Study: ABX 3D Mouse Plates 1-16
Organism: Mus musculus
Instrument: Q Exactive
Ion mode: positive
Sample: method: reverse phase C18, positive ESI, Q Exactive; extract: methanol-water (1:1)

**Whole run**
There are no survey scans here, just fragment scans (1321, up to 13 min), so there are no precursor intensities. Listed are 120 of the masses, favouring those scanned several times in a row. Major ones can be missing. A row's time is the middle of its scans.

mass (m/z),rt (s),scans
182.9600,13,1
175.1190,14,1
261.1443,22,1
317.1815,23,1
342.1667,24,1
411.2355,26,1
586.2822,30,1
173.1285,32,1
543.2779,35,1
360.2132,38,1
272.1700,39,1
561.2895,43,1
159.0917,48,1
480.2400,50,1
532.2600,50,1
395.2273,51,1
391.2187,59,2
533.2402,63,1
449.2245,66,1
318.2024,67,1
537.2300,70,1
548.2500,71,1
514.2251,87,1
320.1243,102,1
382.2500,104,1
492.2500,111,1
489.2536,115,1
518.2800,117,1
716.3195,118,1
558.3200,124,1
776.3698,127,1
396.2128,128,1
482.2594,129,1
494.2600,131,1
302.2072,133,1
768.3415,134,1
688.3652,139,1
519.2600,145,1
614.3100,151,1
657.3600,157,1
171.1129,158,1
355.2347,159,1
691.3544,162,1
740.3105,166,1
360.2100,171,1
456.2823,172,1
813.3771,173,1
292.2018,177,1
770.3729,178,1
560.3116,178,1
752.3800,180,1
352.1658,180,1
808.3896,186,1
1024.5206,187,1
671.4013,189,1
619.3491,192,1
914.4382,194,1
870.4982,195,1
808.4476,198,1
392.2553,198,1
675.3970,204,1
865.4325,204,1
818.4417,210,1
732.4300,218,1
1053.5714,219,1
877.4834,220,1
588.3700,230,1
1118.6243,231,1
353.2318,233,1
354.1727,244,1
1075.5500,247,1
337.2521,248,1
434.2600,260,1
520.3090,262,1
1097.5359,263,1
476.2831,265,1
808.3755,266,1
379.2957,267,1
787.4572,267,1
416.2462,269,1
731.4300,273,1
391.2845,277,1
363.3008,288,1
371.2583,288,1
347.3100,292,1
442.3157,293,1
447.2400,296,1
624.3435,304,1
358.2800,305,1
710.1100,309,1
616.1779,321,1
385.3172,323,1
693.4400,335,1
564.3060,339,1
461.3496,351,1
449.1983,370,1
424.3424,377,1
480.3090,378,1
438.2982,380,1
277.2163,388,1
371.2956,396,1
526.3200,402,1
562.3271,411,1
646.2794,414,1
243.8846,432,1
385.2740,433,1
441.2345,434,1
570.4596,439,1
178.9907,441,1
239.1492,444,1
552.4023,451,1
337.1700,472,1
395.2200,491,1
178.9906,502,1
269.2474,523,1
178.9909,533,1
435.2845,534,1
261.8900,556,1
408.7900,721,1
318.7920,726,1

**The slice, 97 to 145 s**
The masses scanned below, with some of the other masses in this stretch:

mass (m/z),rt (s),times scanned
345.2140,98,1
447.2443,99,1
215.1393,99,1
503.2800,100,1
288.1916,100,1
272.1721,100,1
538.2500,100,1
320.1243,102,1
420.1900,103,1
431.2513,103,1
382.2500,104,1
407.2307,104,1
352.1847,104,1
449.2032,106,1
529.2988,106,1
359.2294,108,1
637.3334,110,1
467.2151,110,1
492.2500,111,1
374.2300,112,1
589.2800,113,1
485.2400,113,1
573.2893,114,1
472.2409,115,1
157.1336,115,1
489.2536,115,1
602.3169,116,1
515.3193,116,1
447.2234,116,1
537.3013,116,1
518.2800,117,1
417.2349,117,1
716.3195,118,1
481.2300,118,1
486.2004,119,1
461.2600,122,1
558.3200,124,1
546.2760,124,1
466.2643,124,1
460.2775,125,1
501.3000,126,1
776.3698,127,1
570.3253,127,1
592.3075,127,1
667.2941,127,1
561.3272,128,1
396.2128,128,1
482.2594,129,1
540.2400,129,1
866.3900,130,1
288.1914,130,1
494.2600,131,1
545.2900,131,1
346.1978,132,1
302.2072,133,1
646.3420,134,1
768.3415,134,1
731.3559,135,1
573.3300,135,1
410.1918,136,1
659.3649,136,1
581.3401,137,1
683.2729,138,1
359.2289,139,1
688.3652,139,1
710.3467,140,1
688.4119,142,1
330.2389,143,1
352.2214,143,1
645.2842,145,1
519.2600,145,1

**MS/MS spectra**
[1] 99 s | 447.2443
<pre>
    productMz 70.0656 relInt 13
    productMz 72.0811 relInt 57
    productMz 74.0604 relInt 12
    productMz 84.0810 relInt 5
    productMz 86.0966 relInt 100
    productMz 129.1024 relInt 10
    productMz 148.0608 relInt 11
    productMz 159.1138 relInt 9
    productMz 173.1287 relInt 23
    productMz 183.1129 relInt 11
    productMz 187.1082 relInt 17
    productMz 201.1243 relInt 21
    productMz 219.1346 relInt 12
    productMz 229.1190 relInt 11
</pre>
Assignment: Ion C19H35N4O8+, likely [M+H]+ of C19H34N4O8; structure open. A better scan would help confirm this.
Peak formulas, by exact mass:
- 70.0656: C4H8N+
- 72.0811: C4H10N+
- 74.0604: C3H8NO+
- 84.0810: C5H10N+
- 86.0966: C5H12N+
- 148.0608: C5H10NO4+
- 159.1138: C7H15N2O2+
- 173.1287: C8H17N2O2+
- 183.1129: C9H15N2O2+
- 187.1082: C8H15N2O3+
- 201.1243: C9H17N2O3+
- 219.1346: C9H19N2O4+
- 229.1190: C10H17N2O4+
Candidates for C19H34N4O8 [M+H]+, with the chance of each:
- 11% CCC(C)C(N)C(=O)NC(C(=O)NC(C(=O)NC(CC(=O)O)C(=O)O)C(C)C)C(C)O (in silico)
- 89% not listed

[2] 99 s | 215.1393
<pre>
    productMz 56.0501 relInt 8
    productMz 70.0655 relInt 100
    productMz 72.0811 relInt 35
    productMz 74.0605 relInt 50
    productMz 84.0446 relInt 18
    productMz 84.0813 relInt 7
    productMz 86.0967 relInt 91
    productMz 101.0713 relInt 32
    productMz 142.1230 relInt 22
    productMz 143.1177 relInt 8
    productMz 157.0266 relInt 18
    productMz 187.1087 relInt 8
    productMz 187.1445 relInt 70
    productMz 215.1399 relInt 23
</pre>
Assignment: Ion C10H19N2O3+, likely [M+H]+ of C10H18N2O3; structure open.
Peak formulas, by exact mass:
- 56.0501: C3H6N+ (loss of C7H13NO3)
- 70.0655: C4H8N+ (loss of C6H11NO3)
- 72.0811: C4H10N+ (loss of C6H9NO3)
- 74.0605: C3H8NO+ (loss of C7H11NO2)
- 84.0446: C4H6NO+ (loss of C6H13NO2)
- 84.0813: C5H10N+ (loss of C5H9NO3)
- 86.0967: C5H12N+ (loss of C5H7NO3)
- 101.0713: C4H9N2O+ (loss of C6H10O2)
- 142.1230: C8H16NO+ (loss of C2H3NO2)
- 143.1177: C7H15N2O+ (loss of C3H4O2)
- 187.1087: C8H15N2O3+ (loss of C2H4)
- 187.1445: C9H19N2O2+ (loss of CO)
- 215.1399: precursor
Candidates for C10H18N2O3 [M+H]+, with the chance of each:
- 12% CC(C)CC1NC(=O)C(C(C)O)NC1=O
- 5% 3-butan-2-yl-6-(1-hydroxyethyl)piperazine-2,5-dione, CCC(C)C1NC(=O)C(C(C)O)NC1=O (in silico)
- 83% not listed

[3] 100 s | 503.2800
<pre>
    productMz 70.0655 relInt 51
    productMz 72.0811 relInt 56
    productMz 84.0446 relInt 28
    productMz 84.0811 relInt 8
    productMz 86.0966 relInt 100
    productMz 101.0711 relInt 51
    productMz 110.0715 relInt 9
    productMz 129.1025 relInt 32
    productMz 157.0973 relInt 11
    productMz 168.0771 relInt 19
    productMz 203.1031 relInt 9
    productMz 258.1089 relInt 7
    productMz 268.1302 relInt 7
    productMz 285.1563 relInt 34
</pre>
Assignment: Tentative composition C21H39N6O8+. A better scan would help confirm this.
Peak formulas, by exact mass:
- 70.0655: C4H8N+
- 72.0811: C4H10N+
- 84.0446: C4H6NO+
- 84.0811: C5H10N+
- 86.0966: C5H12N+
- 101.0711: C4H9N2O+
- 110.0715: C5H8N3+
- 157.0973: C7H13N2O2+
- 168.0771: C7H10N3O2+
- 203.1031: C8H15N2O4+
- 258.1089: C10H16N3O5+
- 268.1302: C12H18N3O4+
- 285.1563: C12H21N4O4+
Candidates for C21H38N6O8 [M+H]+, with the chance of each:
- 14% CC(NC(=O)C(N)CCC(N)=O)C(=O)NC(C(=O)NC(CO)C(=O)NC(C(=O)O)C(C)C)C(C)C (in silico)
- 86% not listed

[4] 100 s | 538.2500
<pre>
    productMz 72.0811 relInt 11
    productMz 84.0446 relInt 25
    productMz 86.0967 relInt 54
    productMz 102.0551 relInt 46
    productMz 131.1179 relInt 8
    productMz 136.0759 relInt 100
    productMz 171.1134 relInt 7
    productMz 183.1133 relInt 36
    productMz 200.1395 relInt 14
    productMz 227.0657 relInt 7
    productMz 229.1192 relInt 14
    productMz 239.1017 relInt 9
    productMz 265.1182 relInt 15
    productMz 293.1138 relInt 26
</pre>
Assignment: Tentative composition C24H36N5O9+.
Peak formulas, by exact mass:
- 72.0811: C4H10N+
- 84.0446: C4H6NO+
- 86.0967: C5H12N+
- 102.0551: C4H8NO2+
- 131.1179: C6H15N2O+
- 136.0759: C8H10NO+
- 171.1134: C8H15N2O2+
- 183.1133: C9H15N2O2+
- 200.1395: C9H18N3O2+
- 229.1192: C10H17N2O4+
- 265.1182: C13H17N2O4+
- 293.1138: C14H17N2O5+

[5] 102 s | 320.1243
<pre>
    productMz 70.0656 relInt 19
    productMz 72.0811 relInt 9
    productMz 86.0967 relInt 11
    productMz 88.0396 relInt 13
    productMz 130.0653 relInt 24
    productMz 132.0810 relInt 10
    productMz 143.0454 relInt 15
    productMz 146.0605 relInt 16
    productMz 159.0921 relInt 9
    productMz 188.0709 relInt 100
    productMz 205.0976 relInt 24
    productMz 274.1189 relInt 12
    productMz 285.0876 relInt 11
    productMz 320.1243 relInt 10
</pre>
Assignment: [M+H]+ of C15H17N3O5; probably aspartyltryptophan, NC(CC(=O)O)C(=O)NC(Cc1c[nH]c2ccccc12)C(=O)O or a near isomer.
Peak formulas, by exact mass:
- 70.0656: C4H8N+
- 72.0811: C4H10N+
- 86.0967: C5H12N+
- 88.0396: C3H6NO2+
- 130.0653: C9H8N+ (loss of C6H10N2O5)
- 132.0810: C9H10N+ (loss of C6H8N2O5)
- 143.0454: C5H7N2O3+ (loss of C10H11NO2)
- 146.0605: C9H8NO+ (loss of C6H10N2O4)
- 159.0921: C10H11N2+ (loss of C5H7NO5)
- 188.0709: C11H10NO2+ (loss of C4H8N2O3)
- 205.0976: C11H13N2O2+ (loss of C4H5NO3)
- 274.1189: C14H16N3O3+ (loss of CH2O2)
- 285.0876: C15H13N2O4+ (loss of H2O + NH3)
- 320.1243: precursor

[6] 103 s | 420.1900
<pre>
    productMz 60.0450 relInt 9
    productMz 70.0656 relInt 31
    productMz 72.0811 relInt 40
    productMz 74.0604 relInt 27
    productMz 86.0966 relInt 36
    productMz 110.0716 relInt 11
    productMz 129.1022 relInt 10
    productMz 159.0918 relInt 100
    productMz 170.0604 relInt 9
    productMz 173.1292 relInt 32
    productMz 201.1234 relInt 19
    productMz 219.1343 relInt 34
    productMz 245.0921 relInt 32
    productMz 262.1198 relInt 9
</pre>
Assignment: Tentative composition C19H31KN3O5+. Another ion of the same compound would help confirm this.
Peak formulas, by exact mass:
- 60.0450: C2H6NO+
- 70.0656: C4H8N+
- 72.0811: C4H10N+
- 74.0604: C3H8NO+
- 86.0966: C5H12N+
- 110.0716: C5H8N3+
- 159.0918: C10H11N2+
- 170.0604: C11H8NO+
- 173.1292: C8H17N2O2+
- 201.1234: C9H17N2O3+
- 219.1343: C9H19N2O4+
- 245.0921: C11H16KN3O+•

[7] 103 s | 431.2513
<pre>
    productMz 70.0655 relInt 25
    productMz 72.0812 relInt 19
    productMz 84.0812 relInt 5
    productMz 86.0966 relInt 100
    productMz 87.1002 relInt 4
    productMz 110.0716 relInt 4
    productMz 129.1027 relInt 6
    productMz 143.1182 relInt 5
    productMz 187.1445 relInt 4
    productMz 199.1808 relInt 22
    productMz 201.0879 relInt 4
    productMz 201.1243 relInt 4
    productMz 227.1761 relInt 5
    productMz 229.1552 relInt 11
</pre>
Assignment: Tentatively CCC(C)C(N)C(=O)NC(C)C(=O)NC(C(=O)NC(CCC(=O)O)C(=O)O)C(C)C or a related isomer (C19H34N4O7, [M+H]+).
Peak formulas, by exact mass:
- 70.0655: C4H8N+
- 72.0812: C4H10N+
- 84.0812: C5H10N+
- 86.0966: C5H12N+
- 110.0716: C5H8N3+
- 143.1182: C7H15N2O+
- 187.1445: C9H19N2O2+
- 199.1808: C11H23N2O+
- 201.1243: C9H17N2O3+
- 227.1761: C12H23N2O2+
- 229.1552: C11H21N2O3+

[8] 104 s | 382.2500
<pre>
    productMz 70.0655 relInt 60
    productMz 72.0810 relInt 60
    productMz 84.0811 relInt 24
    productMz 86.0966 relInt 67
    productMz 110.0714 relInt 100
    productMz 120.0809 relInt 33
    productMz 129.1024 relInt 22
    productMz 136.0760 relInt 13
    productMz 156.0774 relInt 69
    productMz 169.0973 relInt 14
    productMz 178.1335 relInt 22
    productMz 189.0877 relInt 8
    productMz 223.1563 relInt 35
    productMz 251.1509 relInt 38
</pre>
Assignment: Fragments with one fitting formula: 169.0973 C8H13N2O2+, 136.0760 C8H10NO+, 120.0809 C8H10N+, 110.0714 C5H8N3+, 86.0966 C5H12N+, 84.0811 C5H10N+, 72.0810 C4H10N+, 70.0655 C4H8N+. Possible markers: 120.0809 (phenylalanine immonium), 110.0714 (histidine immonium), 86.0966 (leucine or isoleucine immonium). Ranked ion formulas (unconfirmed): C23H32N3O2+ 0.08. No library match.

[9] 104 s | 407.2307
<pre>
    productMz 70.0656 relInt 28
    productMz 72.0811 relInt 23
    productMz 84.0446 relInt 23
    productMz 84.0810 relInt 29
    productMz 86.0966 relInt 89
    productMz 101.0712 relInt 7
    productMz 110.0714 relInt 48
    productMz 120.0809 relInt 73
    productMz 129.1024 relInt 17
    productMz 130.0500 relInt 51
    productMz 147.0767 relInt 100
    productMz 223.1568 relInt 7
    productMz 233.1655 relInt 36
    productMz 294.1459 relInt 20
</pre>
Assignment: Tentatively Leu-Phe-Gln, CC(C)CC(N)C(=O)NC(Cc1ccccc1)C(=O)NC(CCC(N)=O)C(=O)O or a related isomer (C20H30N4O5, [M+H]+).
Peak formulas, by exact mass:
- 70.0656: C4H8N+
- 72.0811: C4H10N+
- 84.0446: C4H6NO+
- 84.0810: C5H10N+
- 86.0966: C5H12N+
- 101.0712: C4H9N2O+
- 110.0714: C5H8N3+
- 120.0809: C8H10N+
- 130.0500: C5H8NO3+
- 147.0767: C5H11N2O3+
- 233.1655: C14H21N2O+ (loss of C6H10N2O4)
- 294.1459: C14H20N3O4+ (loss of C6H11NO)
Candidates for C20H30N4O5 [M+H]+, with the chance of each:
- 21% Leu-Phe-Gln, CC(C)CC(N)C(=O)NC(Cc1ccccc1)C(=O)NC(CCC(N)=O)C(=O)O
- 18% Ile-Phe-Gln, CCC(C)C(N)C(=O)NC(Cc1ccccc1)C(=O)NC(CCC(N)=O)C(=O)O
- 61% not listed

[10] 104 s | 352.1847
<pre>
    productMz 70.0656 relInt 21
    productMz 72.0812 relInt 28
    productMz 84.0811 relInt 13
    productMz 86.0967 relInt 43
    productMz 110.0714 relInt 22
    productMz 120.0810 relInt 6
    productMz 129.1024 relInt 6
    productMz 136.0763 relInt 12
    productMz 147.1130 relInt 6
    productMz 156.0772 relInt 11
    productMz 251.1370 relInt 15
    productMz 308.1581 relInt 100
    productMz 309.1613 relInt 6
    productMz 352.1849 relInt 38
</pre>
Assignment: Tentative composition C15H27N3NaO5+.
Peak formulas, by exact mass:
- 70.0656: C4H8N+
- 72.0812: C4H10N+
- 84.0811: C5H10N+
- 86.0967: C5H12N+
- 110.0714: C5H8N3+
- 120.0810: C8H10N+
- 136.0763: C8H10NO+
- 147.1130: C6H15N2O2+
- 156.0772: C6H10N3O2+ (loss of C9H17NaO3)
- 251.1370: C11H20N2NaO3+ (loss of C4H7NO2)
- 308.1581: C13H23N3NaO4+ (loss of C2H4O)
- 352.1849: precursor

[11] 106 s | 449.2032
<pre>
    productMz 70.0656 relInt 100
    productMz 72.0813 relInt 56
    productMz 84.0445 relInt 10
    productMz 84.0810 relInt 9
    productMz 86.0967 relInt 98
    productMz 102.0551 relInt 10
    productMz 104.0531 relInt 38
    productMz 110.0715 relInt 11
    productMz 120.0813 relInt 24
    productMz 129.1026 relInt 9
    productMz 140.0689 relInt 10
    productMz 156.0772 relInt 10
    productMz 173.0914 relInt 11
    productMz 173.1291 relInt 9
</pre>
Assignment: Fragments with one fitting formula: 173.1291 C8H17N2O2+, 156.0772 C6H10N3O2+, 120.0813 C8H10N+, 110.0715 C5H8N3+, 102.0551 C4H8NO2+, 86.0967 C5H12N+, 84.0810 C5H10N+, 84.0445 C4H6NO+, 72.0813 C4H10N+, 70.0656 C4H8N+. Possible markers: 120.0813 (phenylalanine immonium), 86.0967 (leucine or isoleucine immonium), 70.0656 (proline immonium). No confident formula. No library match.

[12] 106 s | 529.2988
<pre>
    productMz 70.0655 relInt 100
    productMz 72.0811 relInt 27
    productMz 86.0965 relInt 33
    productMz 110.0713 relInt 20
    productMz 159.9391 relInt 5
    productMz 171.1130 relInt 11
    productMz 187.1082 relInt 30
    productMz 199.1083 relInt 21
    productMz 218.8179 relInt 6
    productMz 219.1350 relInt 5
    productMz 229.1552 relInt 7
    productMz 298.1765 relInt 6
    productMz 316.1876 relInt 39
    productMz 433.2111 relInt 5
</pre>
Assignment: Tentative composition C23H41N6O8+.
Peak formulas, by exact mass:
- 70.0655: C4H8N+
- 72.0811: C4H10N+
- 86.0965: C5H12N+
- 110.0713: C5H8N3+
- 171.1130: C8H15N2O2+
- 187.1082: C8H15N2O3+
- 199.1083: C9H15N2O3+
- 229.1552: C11H21N2O3+
- 298.1765: C14H24N3O4+
- 316.1876: C14H26N3O5+

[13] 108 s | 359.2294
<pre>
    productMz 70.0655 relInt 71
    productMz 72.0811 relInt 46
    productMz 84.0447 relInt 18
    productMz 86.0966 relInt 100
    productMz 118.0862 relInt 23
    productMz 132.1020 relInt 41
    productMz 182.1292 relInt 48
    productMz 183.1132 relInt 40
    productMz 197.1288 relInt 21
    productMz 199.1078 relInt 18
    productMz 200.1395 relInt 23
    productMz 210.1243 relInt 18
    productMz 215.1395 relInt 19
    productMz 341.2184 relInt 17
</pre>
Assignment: Tentatively Gln-Val-Leu, CC(C)CC(NC(=O)C(NC(=O)C(N)CCC(N)=O)C(C)C)C(=O)O or a related isomer (C16H30N4O5, [M+H]+).
Peak formulas, by exact mass:
- 70.0655: C4H8N+
- 72.0811: C4H10N+
- 84.0447: C4H6NO+
- 86.0966: C5H12N+
- 118.0862: C5H12NO2+
- 132.1020: C6H14NO2+
- 182.1292: C9H16N3O+ (loss of C7H15NO4)
- 183.1132: C9H15N2O2+ (loss of C7H16N2O3)
- 197.1288: C10H17N2O2+ (loss of C6H14N2O3)
- 199.1078: C9H15N2O3+ (loss of C7H16N2O2)
- 200.1395: C9H18N3O2+ (loss of C7H13NO3)
- 210.1243: C10H16N3O2+ (loss of C6H15NO3)
- 215.1395: C10H19N2O3+ (loss of C6H12N2O2)
- 341.2184: C16H29N4O4+ (loss of H2O)
Candidates for C16H30N4O5 [M+H]+, with the chance of each:
- 17% Gln-Val-Leu, CC(C)CC(NC(=O)C(NC(=O)C(N)CCC(N)=O)C(C)C)C(=O)O
- 10% Gln-Val-Ile, CCC(C)C(NC(=O)C(NC(=O)C(N)CCC(N)=O)C(C)C)C(=O)O
- 5% Gln-Leu-Val, CC(C)CC(NC(=O)C(N)CCC(N)=O)C(=O)NC(C(=O)O)C(C)C
- 68% not listed

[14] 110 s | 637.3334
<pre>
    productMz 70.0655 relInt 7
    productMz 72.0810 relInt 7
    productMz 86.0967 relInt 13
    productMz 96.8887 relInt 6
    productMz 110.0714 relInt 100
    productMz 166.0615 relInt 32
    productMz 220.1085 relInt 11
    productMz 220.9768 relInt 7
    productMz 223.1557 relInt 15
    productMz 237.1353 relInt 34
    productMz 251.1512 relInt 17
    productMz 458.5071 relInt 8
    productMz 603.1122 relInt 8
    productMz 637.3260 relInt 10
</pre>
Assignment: Fragments with one fitting formula: 110.0714 C5H8N3+, 86.0967 C5H12N+, 72.0810 C4H10N+, 70.0655 C4H8N+. Possible markers: 110.0714 (histidine immonium). No confident formula. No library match.

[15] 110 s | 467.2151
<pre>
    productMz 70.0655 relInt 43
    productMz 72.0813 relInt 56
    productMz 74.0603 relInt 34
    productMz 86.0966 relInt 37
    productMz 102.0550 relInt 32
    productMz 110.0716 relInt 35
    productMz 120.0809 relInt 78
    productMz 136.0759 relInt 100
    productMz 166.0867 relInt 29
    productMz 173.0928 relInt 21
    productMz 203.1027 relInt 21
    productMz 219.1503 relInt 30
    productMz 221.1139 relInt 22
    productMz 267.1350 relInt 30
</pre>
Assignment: Tentative composition C21H31N4O8+.
Peak formulas, by exact mass:
- 70.0655: C4H8N+
- 72.0813: C4H10N+
- 74.0603: C3H8NO+
- 86.0966: C5H12N+
- 102.0550: C4H8NO2+
- 110.0716: C5H8N3+
- 120.0809: C8H10N+
- 136.0759: C8H10NO+
- 166.0867: C9H12NO2+
- 173.0928: C7H13N2O3+
- 203.1027: C8H15N2O4+
- 219.1503: C13H19N2O+
- 221.1139: C8H17N2O5+
- 267.1350: C13H19N2O4+

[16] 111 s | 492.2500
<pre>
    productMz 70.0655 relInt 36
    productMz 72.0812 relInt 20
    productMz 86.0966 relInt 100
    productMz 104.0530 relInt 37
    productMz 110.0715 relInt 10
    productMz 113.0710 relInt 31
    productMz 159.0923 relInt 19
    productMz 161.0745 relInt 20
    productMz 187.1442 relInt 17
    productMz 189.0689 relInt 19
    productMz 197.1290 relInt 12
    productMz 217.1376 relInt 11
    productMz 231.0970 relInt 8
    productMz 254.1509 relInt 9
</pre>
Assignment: Tentative composition C20H38N5O7S+.
Peak formulas, by exact mass:
- 70.0655: C4H8N+
- 72.0812: C4H10N+
- 86.0966: C5H12N+
- 104.0530: C4H10NS+
- 110.0715: C5H8N3+
- 113.0710: C5H9N2O+
- 159.0923: C10H11N2+
- 161.0745: C6H13N2OS+
- 187.1442: C9H19N2O2+
- 189.0689: C7H13N2O2S+
- 197.1290: C10H17N2O2+
- 217.1376: C10H21N2OS+
- 231.0970: C9H15N2O5+
- 254.1509: C12H20N3O3+

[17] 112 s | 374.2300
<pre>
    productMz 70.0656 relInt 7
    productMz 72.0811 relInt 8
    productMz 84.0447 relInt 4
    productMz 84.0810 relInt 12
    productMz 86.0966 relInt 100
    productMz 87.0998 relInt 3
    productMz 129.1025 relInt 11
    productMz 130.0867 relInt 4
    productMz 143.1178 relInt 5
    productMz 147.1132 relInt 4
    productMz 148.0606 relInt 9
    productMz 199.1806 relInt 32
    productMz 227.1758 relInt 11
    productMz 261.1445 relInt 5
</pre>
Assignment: Tentatively Ile-Ile-Glu, CCC(C)C(N)C(=O)NC(C(=O)NC(CCC(=O)O)C(=O)O)C(C)CC or a related isomer (C17H31N3O6, [M+H]+).
Peak formulas, by exact mass:
- 70.0656: C4H8N+
- 72.0811: C4H10N+
- 84.0810: C5H10N+
- 86.0966: C5H12N+
- 143.1178: C7H15N2O+
- 148.0606: C5H10NO4+
- 199.1806: C11H23N2O+ (loss of C6H9NO5)
- 227.1758: C12H23N2O2+ (loss of C5H9NO4)
- 261.1445: C11H21N2O5+ (loss of C6H11NO)
Candidates for C17H31N3O6 [M+H]+, with the chance of each:
- 16% Ile-Ile-Glu, CCC(C)C(N)C(=O)NC(C(=O)NC(CCC(=O)O)C(=O)O)C(C)CC
- 10% Leu-Leu-Glu, CC(C)CC(N)C(=O)NC(CC(C)C)C(=O)NC(CCC(=O)O)C(=O)O
- 7% Ile-Leu-Glu, CCC(C)C(N)C(=O)NC(CC(C)C)C(=O)NC(CCC(=O)O)C(=O)O
- 5% Leu-Ile-Glu, CCC(C)C(NC(=O)C(N)CC(C)C)C(=O)NC(CCC(=O)O)C(=O)O
- 62% not listed

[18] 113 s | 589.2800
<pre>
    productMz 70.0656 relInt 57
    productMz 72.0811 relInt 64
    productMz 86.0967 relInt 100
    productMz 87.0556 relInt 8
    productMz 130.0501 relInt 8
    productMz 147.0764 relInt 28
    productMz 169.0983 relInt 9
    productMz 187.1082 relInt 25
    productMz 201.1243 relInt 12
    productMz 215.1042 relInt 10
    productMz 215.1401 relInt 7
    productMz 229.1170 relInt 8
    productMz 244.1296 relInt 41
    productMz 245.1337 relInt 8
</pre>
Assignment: Tentative composition C24H41N6O11+. A better scan would help confirm this.
Peak formulas, by exact mass:
- 70.0656: C4H8N+
- 72.0811: C4H10N+
- 86.0967: C5H12N+
- 87.0556: C3H7N2O+
- 130.0501: C5H8NO3+
- 147.0764: C5H11N2O3+
- 169.0983: C8H13N2O2+
- 187.1082: C8H15N2O3+
- 201.1243: C9H17N2O3+
- 215.1042: C10H11N6+
- 215.1401: C10H19N2O3+
- 244.1296: C10H18N3O4+

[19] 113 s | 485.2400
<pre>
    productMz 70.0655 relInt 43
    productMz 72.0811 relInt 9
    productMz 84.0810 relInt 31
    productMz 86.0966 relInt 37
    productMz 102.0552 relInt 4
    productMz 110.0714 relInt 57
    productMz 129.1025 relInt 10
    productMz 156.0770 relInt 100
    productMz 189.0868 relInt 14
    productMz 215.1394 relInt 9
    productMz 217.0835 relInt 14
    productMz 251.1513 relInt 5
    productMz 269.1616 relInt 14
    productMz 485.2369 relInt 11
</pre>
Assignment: Fragments with one fitting formula: 156.0770 C6H10N3O2+, 110.0714 C5H8N3+, 86.0966 C5H12N+, 84.0810 C5H10N+, 72.0811 C4H10N+, 70.0655 C4H8N+. Possible markers: 110.0714 (histidine immonium), 86.0966 (leucine or isoleucine immonium), 84.0810 (lysine or pipecolate immonium). Ranked ion formulas (unconfirmed): C25H33N4O6+ 0.16. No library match.

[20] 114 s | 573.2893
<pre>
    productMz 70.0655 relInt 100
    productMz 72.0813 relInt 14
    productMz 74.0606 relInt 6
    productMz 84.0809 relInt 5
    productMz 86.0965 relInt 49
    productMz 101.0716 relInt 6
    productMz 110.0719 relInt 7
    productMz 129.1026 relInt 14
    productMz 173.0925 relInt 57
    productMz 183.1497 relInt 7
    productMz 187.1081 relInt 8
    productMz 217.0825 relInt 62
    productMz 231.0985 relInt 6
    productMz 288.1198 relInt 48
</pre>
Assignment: Tentative composition C24H41N6O10+.
Peak formulas, by exact mass:
- 70.0655: C4H8N+
- 72.0813: C4H10N+
- 74.0606: C3H8NO+
- 84.0809: C5H10N+
- 86.0965: C5H12N+
- 101.0716: C4H9N2O+
- 110.0719: C5H8N3+
- 173.0925: C7H13N2O3+
- 183.1497: C10H19N2O+
- 187.1081: C8H15N2O3+
- 217.0825: C8H13N2O5+
- 288.1198: C11H18N3O6+

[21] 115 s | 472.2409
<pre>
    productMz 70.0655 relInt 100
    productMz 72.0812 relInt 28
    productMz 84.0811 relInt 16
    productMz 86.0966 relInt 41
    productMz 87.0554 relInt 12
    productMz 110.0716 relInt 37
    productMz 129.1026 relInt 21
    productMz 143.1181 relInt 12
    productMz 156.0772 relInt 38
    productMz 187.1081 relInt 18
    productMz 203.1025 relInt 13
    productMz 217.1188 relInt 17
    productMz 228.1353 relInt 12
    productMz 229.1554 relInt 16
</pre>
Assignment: Ion C20H34N5O8+, likely [M+H]+ of C20H33N5O8; structure open.
Peak formulas, by exact mass:
- 70.0655: C4H8N+
- 72.0812: C4H10N+
- 84.0811: C5H10N+
- 86.0966: C5H12N+
- 87.0554: C3H7N2O+
- 110.0716: C5H8N3+
- 143.1181: C7H15N2O+
- 156.0772: C6H10N3O2+
- 187.1081: C8H15N2O3+
- 203.1025: C8H15N2O4+
- 217.1188: C9H17N2O4+
- 228.1353: C10H18N3O3+
- 229.1554: C11H21N2O3+
Candidates for C20H33N5O8 [M+H]+, with the chance of each:
- 13% CC(=O)NC(C(=O)NC(CC(N)=O)C(=O)N1CCCC1C(=O)NC(C(=O)O)C(C)O)C(C)C (in silico)
- 87% not listed

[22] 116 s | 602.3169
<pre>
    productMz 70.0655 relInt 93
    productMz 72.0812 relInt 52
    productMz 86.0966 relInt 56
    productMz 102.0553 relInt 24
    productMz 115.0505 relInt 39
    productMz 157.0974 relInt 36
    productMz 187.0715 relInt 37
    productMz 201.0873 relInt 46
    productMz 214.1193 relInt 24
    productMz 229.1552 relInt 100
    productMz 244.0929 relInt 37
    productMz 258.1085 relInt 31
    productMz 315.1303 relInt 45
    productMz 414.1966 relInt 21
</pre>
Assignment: Ion C25H44N7O10+, likely [M+H]+ of C25H43N7O10; structure open. A better scan would help confirm this.
Peak formulas, by exact mass:
- 70.0655: C4H8N+
- 72.0812: C4H10N+
- 86.0966: C5H12N+
- 102.0553: C4H8NO2+
- 115.0505: C4H7N2O2+
- 157.0974: C7H13N2O2+
- 187.0715: C7H11N2O4+
- 201.0873: C8H13N2O4+
- 214.1193: C9H16N3O3+
- 229.1552: C11H21N2O3+
- 244.0929: C9H14N3O5+
- 258.1085: C10H16N3O5+

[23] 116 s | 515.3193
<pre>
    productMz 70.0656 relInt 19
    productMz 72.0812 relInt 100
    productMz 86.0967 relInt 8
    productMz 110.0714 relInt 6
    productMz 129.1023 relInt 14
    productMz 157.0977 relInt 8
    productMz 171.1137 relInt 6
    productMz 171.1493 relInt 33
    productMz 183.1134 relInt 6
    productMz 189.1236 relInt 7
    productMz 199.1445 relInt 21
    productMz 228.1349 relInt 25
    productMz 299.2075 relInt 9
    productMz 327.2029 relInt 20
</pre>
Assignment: Ion C23H43N6O7+, likely [M+H]+ of C23H42N6O7; structure open.
Peak formulas, by exact mass:
- 70.0656: C4H8N+
- 72.0812: C4H10N+
- 86.0967: C5H12N+
- 110.0714: C5H8N3+
- 157.0977: C7H13N2O2+
- 171.1137: C8H15N2O2+
- 171.1493: C9H19N2O+
- 183.1134: C9H15N2O2+
- 189.1236: C8H17N2O3+
- 199.1445: C10H19N2O2+
- 228.1349: C10H18N3O3+
- 299.2075: C14H27N4O3+
- 327.2029: C15H27N4O4+ (loss of C8H16N2O3)
Candidates for C23H42N6O7 [M+H]+, with the chance of each:
- 13% CC(NC(=O)C(NC(=O)C(C)NC(=O)CNC(=O)C(NC(=O)C(N)C(C)C)C(C)C)C(C)C)C(=O)O (in silico)
- 87% not listed

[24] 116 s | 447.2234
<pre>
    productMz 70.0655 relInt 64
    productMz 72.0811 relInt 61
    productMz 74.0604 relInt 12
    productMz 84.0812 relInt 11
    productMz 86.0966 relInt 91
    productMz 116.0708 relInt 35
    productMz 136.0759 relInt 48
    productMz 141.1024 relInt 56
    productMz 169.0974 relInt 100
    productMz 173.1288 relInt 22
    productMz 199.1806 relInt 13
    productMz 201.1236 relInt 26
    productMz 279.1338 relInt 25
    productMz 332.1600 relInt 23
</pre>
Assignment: Ion C22H31N4O6+, likely [M+H]+ of C22H30N4O6; structure open.
Peak formulas, by exact mass:
- 70.0655: C4H8N+
- 72.0811: C4H10N+
- 74.0604: C3H8NO+
- 84.0812: C5H10N+
- 86.0966: C5H12N+
- 116.0708: C5H10NO2+
- 136.0759: C8H10NO+
- 141.1024: C7H13N2O+
- 169.0974: C8H13N2O2+
- 173.1288: C8H17N2O2+
- 199.1806: C11H23N2O+
- 201.1236: C9H17N2O3+
- 279.1338: C14H19N2O4+ (loss of C8H12N2O2)
- 332.1600: C17H22N3O4+ (loss of C5H9NO2)
Candidates for C22H30N4O6 [M+H]+, with the chance of each:
- 8% CC(NC(=O)C1CCCN1)C(=O)NC(Cc1ccc(O)cc1)C(=O)N1CCCC1C(=O)O (in silico)
- 7% CC(N)C(=O)N1CCCC1C(=O)NC(Cc1ccc(O)cc1)C(=O)N1CCCC1C(=O)O (in silico)
- 85% not listed

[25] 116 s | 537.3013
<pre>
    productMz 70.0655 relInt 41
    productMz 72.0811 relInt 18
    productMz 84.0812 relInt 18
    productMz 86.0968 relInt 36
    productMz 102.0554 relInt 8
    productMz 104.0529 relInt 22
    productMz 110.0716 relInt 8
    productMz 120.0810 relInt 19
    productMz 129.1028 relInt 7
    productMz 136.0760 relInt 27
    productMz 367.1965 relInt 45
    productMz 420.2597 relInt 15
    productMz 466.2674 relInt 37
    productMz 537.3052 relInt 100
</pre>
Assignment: Comes out with scan 23, and together they fit one molecule, C23H42N6O7, as [M+H]+ there and [M+Na]+ here. Without that clue: Fragments with one fitting formula: 136.0760 C8H10NO+, 120.0810 C8H10N+, 110.0716 C5H8N3+, 102.0554 C4H8NO2+, 86.0968 C5H12N+, 84.0812 C5H10N+, 72.0811 C4H10N+, 70.0655 C4H8N+. Possible markers: 136.0760 (tyrosine immonium), 120.0810 (phenylalanine immonium), 110.0716 (histidine immonium). No confident formula. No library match.

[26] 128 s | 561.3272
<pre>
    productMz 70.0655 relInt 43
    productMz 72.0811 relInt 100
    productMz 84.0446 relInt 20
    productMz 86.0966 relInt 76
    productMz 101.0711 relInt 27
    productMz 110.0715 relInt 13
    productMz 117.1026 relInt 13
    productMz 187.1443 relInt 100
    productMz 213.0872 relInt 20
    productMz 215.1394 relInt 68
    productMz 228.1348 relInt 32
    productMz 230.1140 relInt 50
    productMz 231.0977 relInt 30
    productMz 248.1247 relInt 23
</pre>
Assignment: Tentative composition C24H45N6O9+. A better scan would help confirm this.
Peak formulas, by exact mass:
- 70.0655: C4H8N+
- 72.0811: C4H10N+
- 84.0446: C4H6NO+
- 86.0966: C5H12N+
- 101.0711: C4H9N2O+
- 110.0715: C5H8N3+
- 117.1026: C5H13N2O+
- 187.1443: C9H19N2O2+
- 213.0872: C9H13N2O4+
- 215.1394: C10H19N2O3+
- 228.1348: C10H18N3O3+
- 230.1140: C9H16N3O4+
- 231.0977: C9H15N2O5+
- 248.1247: C9H18N3O5+

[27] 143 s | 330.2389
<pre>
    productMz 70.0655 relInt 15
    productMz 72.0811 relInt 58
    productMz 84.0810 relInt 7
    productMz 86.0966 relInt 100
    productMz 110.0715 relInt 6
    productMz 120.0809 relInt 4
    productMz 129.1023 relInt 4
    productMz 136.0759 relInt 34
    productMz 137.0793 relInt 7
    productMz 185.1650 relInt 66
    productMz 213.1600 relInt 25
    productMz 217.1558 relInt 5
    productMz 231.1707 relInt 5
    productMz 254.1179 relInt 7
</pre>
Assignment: Ion C16H32N3O4+, likely [M+H]+ of C16H31N3O4; structure open.
Peak formulas, by exact mass:
- 70.0655: C4H8N+
- 72.0811: C4H10N+
- 84.0810: C5H10N+
- 86.0966: C5H12N+
- 110.0715: C5H8N3+
- 120.0809: C8H10N+
- 136.0759: C8H10NO+
- 185.1650: C10H21N2O+ (loss of C6H11NO3)
- 213.1600: C11H21N2O2+ (loss of C5H11NO2)
- 217.1558: C10H21N2O3+ (loss of C6H11NO)
- 231.1707: C11H23N2O3+ (loss of C5H9NO)
Candidates for C16H31N3O4 [M+H]+, with the chance of each:
- 11% Leu-Val-Val, CC(C)CC(N)C(=O)NC(C(=O)NC(C(=O)O)C(C)C)C(C)C
- 5% Ile-Val-Val, CCC(C)C(N)C(=O)NC(C(=O)NC(C(=O)O)C(C)C)C(C)C
- 5% Val-Ile-Val, CCC(C)C(NC(=O)C(N)C(C)C)C(=O)NC(C(=O)O)C(C)C
- 3% Val-Leu-Val, CC(C)CC(NC(=O)C(N)C(C)C)C(=O)NC(C(=O)O)C(C)C
- 76% not listed

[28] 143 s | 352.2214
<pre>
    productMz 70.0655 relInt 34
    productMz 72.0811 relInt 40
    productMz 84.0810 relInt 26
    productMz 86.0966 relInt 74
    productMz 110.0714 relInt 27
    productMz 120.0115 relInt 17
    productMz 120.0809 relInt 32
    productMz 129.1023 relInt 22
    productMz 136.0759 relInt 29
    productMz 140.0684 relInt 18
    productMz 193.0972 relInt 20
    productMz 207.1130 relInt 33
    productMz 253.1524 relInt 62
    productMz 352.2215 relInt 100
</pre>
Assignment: Comes out with scan 27, and the two masses fit one molecule, C16H31N3O4, as [M+H]+ there and [M+Na]+ here. So this ion is probably C16H31N3NaO4+.
Peak formulas, by exact mass:
- 70.0655: C4H8N+
- 72.0811: C4H10N+
- 84.0810: C5H10N+
- 86.0966: C5H12N+
- 110.0714: C5H8N3+
- 120.0809: C8H10N+
- 136.0759: C8H10NO+
- 140.0684: C5H11NNaO2+
- 193.0972: C10H13N2O2+
- 253.1524: C11H22N2NaO3+ (loss of C5H9NO)
- 352.2215: precursor

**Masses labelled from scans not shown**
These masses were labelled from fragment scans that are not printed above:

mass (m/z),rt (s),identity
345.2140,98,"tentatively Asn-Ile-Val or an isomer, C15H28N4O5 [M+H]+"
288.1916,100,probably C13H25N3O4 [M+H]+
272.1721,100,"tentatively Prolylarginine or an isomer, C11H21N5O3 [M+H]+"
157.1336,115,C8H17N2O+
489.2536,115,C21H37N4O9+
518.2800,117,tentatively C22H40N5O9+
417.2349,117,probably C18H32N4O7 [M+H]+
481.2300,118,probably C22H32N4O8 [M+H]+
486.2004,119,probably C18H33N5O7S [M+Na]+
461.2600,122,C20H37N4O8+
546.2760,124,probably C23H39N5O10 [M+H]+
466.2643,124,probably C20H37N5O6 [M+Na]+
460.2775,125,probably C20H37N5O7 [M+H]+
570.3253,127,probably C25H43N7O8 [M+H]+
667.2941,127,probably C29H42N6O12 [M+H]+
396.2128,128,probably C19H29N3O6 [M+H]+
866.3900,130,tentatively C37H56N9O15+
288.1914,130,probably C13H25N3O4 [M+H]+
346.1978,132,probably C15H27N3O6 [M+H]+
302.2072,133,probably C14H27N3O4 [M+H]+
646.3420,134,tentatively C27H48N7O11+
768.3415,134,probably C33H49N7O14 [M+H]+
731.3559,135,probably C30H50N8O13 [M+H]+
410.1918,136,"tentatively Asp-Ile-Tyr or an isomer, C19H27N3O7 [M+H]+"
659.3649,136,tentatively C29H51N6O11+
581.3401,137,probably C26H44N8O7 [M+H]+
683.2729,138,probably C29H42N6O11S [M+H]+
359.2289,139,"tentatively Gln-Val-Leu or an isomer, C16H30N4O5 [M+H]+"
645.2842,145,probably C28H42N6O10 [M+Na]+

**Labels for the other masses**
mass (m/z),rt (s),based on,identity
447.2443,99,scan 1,probably C19H34N4O8 [M+H]+
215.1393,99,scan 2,probably C10H18N2O3 [M+H]+
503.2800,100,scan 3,tentatively C21H39N6O8+
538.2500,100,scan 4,tentatively C24H36N5O9+
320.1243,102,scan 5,"likely aspartyltryptophan or an isomer, C15H17N3O5 [M+H]+"
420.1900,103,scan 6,tentatively C19H31KN3O5+
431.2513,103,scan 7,"tentatively CCC(C)C(N)C(=O)NC(C)C(=O)NC(C(=O)NC(CCC(=O)O)C(=O)O)C(C)C or an isomer, C19H34N4O7 [M+H]+"
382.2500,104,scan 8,unassigned
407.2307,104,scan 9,"tentatively Leu-Phe-Gln or an isomer, C20H30N4O5 [M+H]+"
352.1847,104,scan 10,tentatively C15H27N3NaO5+
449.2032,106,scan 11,unassigned
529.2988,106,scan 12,tentatively C23H41N6O8+
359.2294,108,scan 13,"tentatively Gln-Val-Leu or an isomer, C16H30N4O5 [M+H]+"
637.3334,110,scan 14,unassigned
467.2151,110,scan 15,tentatively C21H31N4O8+
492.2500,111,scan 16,tentatively C20H38N5O7S+
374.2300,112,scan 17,"tentatively Ile-Ile-Glu or an isomer, C17H31N3O6 [M+H]+"
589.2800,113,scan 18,tentatively C24H41N6O11+
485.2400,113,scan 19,unassigned
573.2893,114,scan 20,tentatively C24H41N6O10+
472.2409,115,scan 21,probably C20H33N5O8 [M+H]+
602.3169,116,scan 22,probably C25H43N7O10 [M+H]+
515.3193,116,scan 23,probably C23H42N6O7 [M+H]+
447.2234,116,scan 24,probably C22H30N4O6 [M+H]+
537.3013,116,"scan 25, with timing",probably [M+Na]+ of the molecule that gives 515.3193 (C23H42N6O7)
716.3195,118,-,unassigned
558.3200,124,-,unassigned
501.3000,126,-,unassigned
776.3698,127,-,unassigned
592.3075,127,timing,probably [M+Na]+ of the molecule that gives 570.3253 (C25H43N7O8)
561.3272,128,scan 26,tentatively C24H45N6O9+
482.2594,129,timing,probably [M+Na]+ of the molecule that gives 460.2775 (C20H37N5O7)
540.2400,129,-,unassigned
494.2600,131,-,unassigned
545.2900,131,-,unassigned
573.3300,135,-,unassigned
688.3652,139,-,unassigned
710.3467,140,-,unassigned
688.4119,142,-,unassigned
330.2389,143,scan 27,probably C16H31N3O4 [M+H]+
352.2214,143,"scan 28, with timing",probably [M+Na]+ of the molecule that gives 330.2389 (C16H31N3O4)
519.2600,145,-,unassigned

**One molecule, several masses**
- At 116 s, 2 masses probably come from one molecule, C23H42N6O7: 515.3193 [M+H]+ and 537.3013 [M+Na]+.
- At 125 s, 2 masses probably come from one molecule, C20H37N5O7: 460.2775 [M+H]+ and 482.2594 [M+Na]+.
- At 127 s, 2 masses probably come from one molecule, C25H43N7O8: 570.3253 [M+H]+ and 592.3075 [M+Na]+.
- At 143 s, 2 masses probably come from one molecule, C16H31N3O4: 330.2389 [M+H]+ and 352.2214 [M+Na]+.